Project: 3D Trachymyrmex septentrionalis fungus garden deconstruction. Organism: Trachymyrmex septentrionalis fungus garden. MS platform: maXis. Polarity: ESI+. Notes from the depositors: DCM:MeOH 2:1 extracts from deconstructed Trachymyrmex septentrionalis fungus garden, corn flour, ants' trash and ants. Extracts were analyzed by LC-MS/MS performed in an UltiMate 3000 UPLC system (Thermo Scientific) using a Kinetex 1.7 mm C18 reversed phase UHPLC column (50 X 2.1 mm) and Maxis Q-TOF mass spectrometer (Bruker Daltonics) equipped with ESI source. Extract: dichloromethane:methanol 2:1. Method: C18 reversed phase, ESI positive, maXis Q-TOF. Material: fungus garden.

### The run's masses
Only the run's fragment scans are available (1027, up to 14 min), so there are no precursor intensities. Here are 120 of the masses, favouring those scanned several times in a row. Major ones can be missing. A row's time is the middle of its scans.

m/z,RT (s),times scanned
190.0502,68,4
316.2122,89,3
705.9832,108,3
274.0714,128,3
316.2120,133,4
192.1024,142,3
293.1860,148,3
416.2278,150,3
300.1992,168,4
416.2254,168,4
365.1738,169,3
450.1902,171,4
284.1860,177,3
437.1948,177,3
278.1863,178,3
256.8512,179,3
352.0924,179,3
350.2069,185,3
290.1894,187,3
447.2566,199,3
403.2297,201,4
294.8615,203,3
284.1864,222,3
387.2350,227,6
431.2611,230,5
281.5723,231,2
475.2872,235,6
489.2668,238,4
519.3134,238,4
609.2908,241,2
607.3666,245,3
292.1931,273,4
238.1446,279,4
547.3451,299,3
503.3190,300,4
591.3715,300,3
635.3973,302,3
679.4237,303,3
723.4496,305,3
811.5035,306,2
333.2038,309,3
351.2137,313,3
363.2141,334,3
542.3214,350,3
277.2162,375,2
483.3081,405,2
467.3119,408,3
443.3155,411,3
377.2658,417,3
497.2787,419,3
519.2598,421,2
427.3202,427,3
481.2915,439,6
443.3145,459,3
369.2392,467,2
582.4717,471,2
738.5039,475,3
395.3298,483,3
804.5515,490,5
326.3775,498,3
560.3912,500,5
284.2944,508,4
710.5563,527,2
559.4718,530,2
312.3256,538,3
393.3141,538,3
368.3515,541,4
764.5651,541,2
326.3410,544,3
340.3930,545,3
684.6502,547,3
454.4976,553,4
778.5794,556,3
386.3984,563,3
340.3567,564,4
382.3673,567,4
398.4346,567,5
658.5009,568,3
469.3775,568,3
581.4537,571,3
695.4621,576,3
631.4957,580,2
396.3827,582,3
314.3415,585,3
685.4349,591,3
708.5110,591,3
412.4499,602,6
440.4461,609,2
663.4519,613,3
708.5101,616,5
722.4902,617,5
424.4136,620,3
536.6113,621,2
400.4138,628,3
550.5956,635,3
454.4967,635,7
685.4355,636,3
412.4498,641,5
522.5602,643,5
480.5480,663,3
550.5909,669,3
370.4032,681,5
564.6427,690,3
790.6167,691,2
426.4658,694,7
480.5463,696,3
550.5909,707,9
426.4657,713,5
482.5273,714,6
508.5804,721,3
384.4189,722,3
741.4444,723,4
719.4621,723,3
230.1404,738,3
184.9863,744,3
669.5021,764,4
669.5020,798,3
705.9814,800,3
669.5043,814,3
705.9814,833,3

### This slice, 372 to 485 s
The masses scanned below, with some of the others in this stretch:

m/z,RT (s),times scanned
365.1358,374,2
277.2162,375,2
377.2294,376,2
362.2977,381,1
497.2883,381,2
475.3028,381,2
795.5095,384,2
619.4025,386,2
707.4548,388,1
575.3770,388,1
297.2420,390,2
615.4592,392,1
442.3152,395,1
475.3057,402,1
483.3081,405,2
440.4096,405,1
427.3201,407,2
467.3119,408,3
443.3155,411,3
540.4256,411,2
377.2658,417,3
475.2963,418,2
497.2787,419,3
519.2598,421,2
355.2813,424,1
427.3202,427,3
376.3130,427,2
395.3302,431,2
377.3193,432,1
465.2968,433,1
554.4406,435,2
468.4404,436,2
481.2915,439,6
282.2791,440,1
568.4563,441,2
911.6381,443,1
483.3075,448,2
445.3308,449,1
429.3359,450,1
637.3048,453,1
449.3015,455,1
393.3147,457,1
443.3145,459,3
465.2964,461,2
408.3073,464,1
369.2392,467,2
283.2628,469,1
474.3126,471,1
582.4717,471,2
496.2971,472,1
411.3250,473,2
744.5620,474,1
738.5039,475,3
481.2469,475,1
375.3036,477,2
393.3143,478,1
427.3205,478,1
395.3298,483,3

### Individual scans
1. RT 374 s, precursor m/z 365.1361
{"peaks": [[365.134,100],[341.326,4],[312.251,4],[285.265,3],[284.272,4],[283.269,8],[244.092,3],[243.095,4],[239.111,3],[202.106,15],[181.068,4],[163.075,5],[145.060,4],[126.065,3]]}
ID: By mass alone: 145.060 C5H9N2O3+.

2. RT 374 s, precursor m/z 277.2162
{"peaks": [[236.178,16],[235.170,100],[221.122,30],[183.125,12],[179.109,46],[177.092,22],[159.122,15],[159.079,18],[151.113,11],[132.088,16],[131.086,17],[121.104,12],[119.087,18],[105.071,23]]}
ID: The ion is C18H29O2+.
Candidates for C18H28O2 [M+H]+, with the chance of each:
  Bolandiol, CC12CCC3C4CCC(O)C=C4CCC3C1CCC2O 0.10
  19-Nor-5-androstenediol, CC12CCC3C4CCC(O)CC4=CCC3C1CCC2O 0.03
  not listed 0.87
Assigned peaks:
  105.071: C8H9+
  119.087: C9H11+
  131.086: C10H11+
  151.113: C10H15O+
  177.092: C11H13O2+
  235.170: C15H23O2+ loss of C3H6
  236.178: C15H24O2+•

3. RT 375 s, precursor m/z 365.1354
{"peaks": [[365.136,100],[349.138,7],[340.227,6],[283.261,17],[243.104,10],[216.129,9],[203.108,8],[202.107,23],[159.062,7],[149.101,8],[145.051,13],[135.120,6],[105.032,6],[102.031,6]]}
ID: Best ion formula, uncertain: C20H22NaO5+.

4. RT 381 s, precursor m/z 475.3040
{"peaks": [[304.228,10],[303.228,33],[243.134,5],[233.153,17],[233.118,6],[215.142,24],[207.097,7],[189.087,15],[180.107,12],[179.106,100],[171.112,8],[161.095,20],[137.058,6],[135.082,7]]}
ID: Best ion formula, uncertain: C28H43O6+. A better scan would help confirm this.

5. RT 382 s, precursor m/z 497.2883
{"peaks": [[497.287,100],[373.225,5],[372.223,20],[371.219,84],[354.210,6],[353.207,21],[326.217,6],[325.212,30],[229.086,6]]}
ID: Best ion formula, uncertain: C28H42NaO6+. Another ion of the same compound would help confirm this.
Assigned peaks:
  229.086: C14H13O3+
  371.219: C21H32NaO4+
  497.287: precursor

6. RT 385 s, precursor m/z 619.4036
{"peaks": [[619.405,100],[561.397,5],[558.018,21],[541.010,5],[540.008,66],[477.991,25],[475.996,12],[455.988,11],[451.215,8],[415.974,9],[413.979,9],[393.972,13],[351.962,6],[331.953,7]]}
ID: Best ion formula, uncertain: C30H60NaO11+. Some main peaks are unassigned, so the spectrum may be mixed.

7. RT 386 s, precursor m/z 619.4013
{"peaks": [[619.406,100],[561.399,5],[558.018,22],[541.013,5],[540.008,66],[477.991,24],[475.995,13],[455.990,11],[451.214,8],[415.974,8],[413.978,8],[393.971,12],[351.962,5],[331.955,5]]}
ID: Best ion formula, uncertain: C30H60NaO11+. Some main peaks are unassigned, so the spectrum may be mixed.

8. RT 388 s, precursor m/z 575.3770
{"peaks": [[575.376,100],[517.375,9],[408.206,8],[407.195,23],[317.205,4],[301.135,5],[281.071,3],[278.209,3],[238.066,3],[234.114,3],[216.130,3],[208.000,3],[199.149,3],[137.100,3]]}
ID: The ion is C28H56NaO10+. A better scan would help confirm this.

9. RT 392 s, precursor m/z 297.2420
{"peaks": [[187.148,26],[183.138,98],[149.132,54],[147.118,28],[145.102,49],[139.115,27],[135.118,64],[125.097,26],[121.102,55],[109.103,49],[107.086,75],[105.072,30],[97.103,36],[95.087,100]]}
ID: The ion is C18H33O3+.

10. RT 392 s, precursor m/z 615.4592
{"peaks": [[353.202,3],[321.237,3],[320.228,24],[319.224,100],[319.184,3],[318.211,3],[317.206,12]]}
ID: Best ion formula, uncertain: C36H64NaO6+. A better scan would help confirm this.
Assigned peaks:
  319.224: C18H32NaO3+

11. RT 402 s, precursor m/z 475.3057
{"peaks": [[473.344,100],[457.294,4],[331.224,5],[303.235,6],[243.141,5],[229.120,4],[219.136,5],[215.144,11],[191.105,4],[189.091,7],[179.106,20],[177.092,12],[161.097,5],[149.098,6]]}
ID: Best ion formula, uncertain: C28H43O6+. A better scan would help confirm this. Some main peaks are unassigned, so the spectrum may be mixed.

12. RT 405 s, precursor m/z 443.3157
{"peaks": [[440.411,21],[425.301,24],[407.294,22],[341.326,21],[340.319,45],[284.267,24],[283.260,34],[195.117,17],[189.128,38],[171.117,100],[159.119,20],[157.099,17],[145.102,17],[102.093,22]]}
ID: The ion is C28H43O4+. A better scan would help confirm this.

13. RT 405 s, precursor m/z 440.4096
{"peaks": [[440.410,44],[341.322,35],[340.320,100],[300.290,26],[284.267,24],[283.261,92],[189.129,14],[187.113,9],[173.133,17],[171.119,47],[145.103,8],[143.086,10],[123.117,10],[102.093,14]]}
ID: Best ion formula, uncertain: C27H54NO3+.
Assigned peaks:
  102.093: C5H12NO+
  123.117: C9H15+
  143.086: C11H11+
  173.133: C13H17+
  189.129: C13H17O+
  300.290: C18H38NO2+
  340.320: C21H42NO2+
  440.410: precursor

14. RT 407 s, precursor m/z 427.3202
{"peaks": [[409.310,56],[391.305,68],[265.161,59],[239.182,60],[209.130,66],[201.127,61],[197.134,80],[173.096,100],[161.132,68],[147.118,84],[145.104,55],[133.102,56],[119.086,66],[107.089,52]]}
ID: The ion is C28H43O3+.

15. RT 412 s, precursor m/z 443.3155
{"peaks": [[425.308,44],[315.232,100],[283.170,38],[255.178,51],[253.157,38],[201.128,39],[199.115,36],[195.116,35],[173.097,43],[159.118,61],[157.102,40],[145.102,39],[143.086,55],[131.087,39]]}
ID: The ion is C28H43O4+.
Assigned peaks:
  143.086: C11H11+
  145.102: C11H13+
  157.102: C12H13+
  159.118: C12H15+
  173.097: C12H13O+
  195.116: C15H15+
  201.128: C14H17O+
  283.170: C19H23O2+
  315.232: C21H31O2+
  425.308: C28H41O3+ loss of H2O

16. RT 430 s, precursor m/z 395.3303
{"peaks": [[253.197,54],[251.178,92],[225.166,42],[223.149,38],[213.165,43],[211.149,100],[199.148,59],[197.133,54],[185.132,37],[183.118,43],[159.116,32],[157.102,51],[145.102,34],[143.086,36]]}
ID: The ion is C28H43O+. Class: Steroids and steroid derivatives.
Candidates, with the chance of each:
  Cerevisterol, CC(C)C(C)C=CC(C)C1CCC2C3=CC(O)C4(O)CC(O)CCC4(C)C3CCC21C as [M+H-2H2O]+ 0.16
  ergosta-5,7,22,24(28)-tetraen-3beta-ol, C=C(C=CC(C)C1CCC2C3=CC=C4CC(O)CCC4(C)C3CCC21C)C(C)C as [M+H]+ 0.14
  2beta,3beta,12alpha-trihydroxyergosta-7,22-diene, CC(C)C(C)C=CC(C)C1CCC2C3=CCC4CC(O)C(O)CC4(C)C3CC(O)C21C as [M+H-2H2O]+ 0.06
  not listed 0.64
Assigned peaks:
  143.086: C11H11+
  145.102: C11H13+
  157.102: C12H13+
  183.118: C14H15+
  185.132: C14H17+
  197.133: C15H17+
  199.148: C15H19+
  211.149: C16H19+
  213.165: C16H21+
  223.149: C17H19+
  225.166: C17H21+
  253.197: C19H25+

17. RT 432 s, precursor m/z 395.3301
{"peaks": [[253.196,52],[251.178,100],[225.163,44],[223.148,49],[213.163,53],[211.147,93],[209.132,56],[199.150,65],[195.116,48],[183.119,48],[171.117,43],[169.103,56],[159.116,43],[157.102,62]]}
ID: The ion is C28H43O+.

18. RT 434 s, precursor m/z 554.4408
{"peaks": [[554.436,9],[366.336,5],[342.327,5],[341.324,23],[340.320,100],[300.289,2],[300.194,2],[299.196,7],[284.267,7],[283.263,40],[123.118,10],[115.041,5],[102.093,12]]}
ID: The ion is C32H60NO6+. Class: Fatty Acyls.
Assigned peaks:
  123.118: C9H15+
  283.263: C18H35O2+
  340.320: C21H42NO2+
  366.336: C23H44NO2+

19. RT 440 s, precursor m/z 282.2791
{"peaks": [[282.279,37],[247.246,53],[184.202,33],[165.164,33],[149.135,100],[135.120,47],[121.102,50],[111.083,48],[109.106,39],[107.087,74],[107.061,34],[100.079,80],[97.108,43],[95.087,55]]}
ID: The ion is C18H36NO+. Some main peaks are unassigned, so the spectrum may be mixed.

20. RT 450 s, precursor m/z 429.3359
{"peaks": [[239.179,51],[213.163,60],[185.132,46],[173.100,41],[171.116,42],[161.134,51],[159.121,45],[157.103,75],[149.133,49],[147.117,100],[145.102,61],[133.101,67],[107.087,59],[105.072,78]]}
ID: The ion is C28H45O3+. A better scan would help confirm this.

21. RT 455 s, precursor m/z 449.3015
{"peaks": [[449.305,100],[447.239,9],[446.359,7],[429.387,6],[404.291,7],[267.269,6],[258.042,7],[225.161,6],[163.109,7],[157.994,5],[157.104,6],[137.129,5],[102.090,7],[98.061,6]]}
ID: The ion is C28H42NaO3+. Another ion of the same compound would help confirm this.

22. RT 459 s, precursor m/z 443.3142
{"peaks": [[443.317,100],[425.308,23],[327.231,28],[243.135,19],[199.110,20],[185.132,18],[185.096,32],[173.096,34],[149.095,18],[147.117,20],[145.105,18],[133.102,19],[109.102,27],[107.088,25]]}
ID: Best ion formula, uncertain: C28H43O4+.

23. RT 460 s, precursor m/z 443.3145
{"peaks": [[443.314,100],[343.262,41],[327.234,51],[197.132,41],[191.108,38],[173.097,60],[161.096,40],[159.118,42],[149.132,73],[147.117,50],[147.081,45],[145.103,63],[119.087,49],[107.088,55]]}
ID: The ion is C28H43O4+. Class: Steroids and steroid derivatives.
Assigned peaks:
  147.081: C10H11O+
  147.117: C11H15+
  149.132: C11H17+
  159.118: C12H15+
  161.096: C11H13O+
  173.097: C12H13O+
  191.108: C12H15O2+
  197.132: C15H17+
  327.234: C22H31O2+
  443.314: precursor

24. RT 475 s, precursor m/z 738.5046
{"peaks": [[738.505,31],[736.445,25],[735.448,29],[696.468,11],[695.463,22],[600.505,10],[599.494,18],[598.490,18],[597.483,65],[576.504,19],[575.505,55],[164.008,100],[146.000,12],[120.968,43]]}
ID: The ion is C39H74NNaO8P+. Class: Glycerophospholipids.
Assigned peaks:
  146.000: C4H5NO3P+
  164.008: C2H8NNaO4P+
  695.463: C37H69NaO8P+ loss of C2H5N
  738.505: precursor

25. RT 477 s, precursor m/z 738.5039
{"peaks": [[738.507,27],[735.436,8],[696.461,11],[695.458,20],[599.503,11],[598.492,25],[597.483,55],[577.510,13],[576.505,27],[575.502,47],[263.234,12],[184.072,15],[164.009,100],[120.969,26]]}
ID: The ion is C39H74NNaO8P+. Class: Glycerophospholipids.
Assigned peaks:
  120.969: C2H2O4P+
  164.009: C2H8NNaO4P+
  263.234: C16H32NaO+
  598.492: C33H70NNaO4P+
  599.503: C37H68NaO4+
  696.461: C36H68NNaO8P+ loss of C3H6
  738.507: precursor

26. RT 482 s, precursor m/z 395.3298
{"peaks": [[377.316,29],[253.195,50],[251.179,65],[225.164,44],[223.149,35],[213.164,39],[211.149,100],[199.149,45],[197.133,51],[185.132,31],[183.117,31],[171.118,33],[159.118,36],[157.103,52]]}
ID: The ion is C28H43O+. Class: Steroids and steroid derivatives.
Assigned peaks:
  157.103: C12H13+
  159.118: C12H15+
  171.118: C13H15+
  183.117: C14H15+
  185.132: C14H17+
  197.133: C15H17+
  199.149: C15H19+
  211.149: C16H19+
  213.164: C16H21+
  223.149: C17H19+
  225.164: C17H21+
  251.179: C19H23+
  253.195: C19H25+

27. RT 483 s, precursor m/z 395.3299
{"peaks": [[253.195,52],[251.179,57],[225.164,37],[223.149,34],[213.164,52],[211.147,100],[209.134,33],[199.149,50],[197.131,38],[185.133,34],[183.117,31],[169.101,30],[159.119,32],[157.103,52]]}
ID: The ion is C28H43O+. Class: Steroids and steroid derivatives.
Candidates, with the chance of each:
  Cerevisterol, CC(C)C(C)C=CC(C)C1CCC2C3=CC(O)C4(O)CC(O)CCC4(C)C3CCC21C as [M+H-2H2O]+ 0.21
  ergosta-5,7,22,24(28)-tetraen-3beta-ol, C=C(C=CC(C)C1CCC2C3=CC=C4CC(O)CCC4(C)C3CCC21C)C(C)C as [M+H]+ 0.14
  2beta,3beta,12alpha-trihydroxyergosta-7,22-diene, CC(C)C(C)C=CC(C)C1CCC2C3=CCC4CC(O)C(O)CC4(C)C3CC(O)C21C as [M+H-2H2O]+ 0.06
  not listed 0.59
Assigned peaks:
  157.103: C12H13+
  169.101: C13H13+
  183.117: C14H15+
  185.133: C14H17+
  199.149: C15H19+
  209.134: C16H17+
  211.147: C16H19+
  213.164: C16H21+
  223.149: C17H19+
  225.164: C17H21+
  251.179: C19H23+
  253.195: C19H25+

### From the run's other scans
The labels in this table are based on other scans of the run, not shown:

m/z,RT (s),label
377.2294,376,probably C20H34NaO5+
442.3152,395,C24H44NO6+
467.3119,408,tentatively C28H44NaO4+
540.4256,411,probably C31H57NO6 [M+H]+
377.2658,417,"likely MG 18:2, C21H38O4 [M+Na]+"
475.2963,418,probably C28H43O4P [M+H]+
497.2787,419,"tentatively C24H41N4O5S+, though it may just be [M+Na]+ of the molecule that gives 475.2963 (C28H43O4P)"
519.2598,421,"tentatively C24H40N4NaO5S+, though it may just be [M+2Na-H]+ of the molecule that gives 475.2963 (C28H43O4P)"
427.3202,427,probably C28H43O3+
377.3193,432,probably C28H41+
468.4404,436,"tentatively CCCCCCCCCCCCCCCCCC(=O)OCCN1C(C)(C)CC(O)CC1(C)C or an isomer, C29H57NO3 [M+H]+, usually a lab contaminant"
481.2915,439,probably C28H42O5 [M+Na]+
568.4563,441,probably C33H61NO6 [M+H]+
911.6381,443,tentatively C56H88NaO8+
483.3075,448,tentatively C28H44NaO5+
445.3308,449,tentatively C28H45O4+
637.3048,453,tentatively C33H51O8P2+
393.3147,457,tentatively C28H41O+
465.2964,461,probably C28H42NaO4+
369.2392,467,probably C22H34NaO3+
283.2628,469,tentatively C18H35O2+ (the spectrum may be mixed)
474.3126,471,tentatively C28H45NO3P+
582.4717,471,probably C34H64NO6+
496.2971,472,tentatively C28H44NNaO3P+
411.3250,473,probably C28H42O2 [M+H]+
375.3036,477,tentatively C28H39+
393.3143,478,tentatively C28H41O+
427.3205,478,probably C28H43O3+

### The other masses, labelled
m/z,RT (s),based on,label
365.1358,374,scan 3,tentatively C20H22NaO5+
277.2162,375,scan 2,C18H29O2+
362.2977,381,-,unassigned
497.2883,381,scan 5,tentatively C28H42NaO6+
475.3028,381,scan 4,tentatively C28H43O6+
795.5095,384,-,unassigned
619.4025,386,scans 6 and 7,tentatively C30H60NaO11+ (the spectrum may be mixed)
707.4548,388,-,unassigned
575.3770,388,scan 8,probably C28H56NaO10+
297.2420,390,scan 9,probably C18H33O3+
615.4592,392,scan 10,tentatively C36H64NaO6+
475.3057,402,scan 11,tentatively C28H43O6+ (the spectrum may be mixed)
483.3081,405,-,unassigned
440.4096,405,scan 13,tentatively C27H54NO3+
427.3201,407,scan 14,probably C28H43O3+
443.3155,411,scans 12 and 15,probably C28H43O4+
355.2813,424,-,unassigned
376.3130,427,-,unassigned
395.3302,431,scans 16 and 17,C28H43O+
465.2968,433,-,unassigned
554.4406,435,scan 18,C32H60NO6+
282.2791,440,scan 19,probably C18H36NO+ (the spectrum may be mixed)
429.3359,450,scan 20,probably C28H45O3+
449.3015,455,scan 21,probably C28H42NaO3+
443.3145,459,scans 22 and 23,tentatively C28H43O4+
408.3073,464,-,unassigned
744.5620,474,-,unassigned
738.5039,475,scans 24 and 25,C39H74NNaO8P+
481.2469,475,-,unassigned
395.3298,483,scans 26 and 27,C28H43O+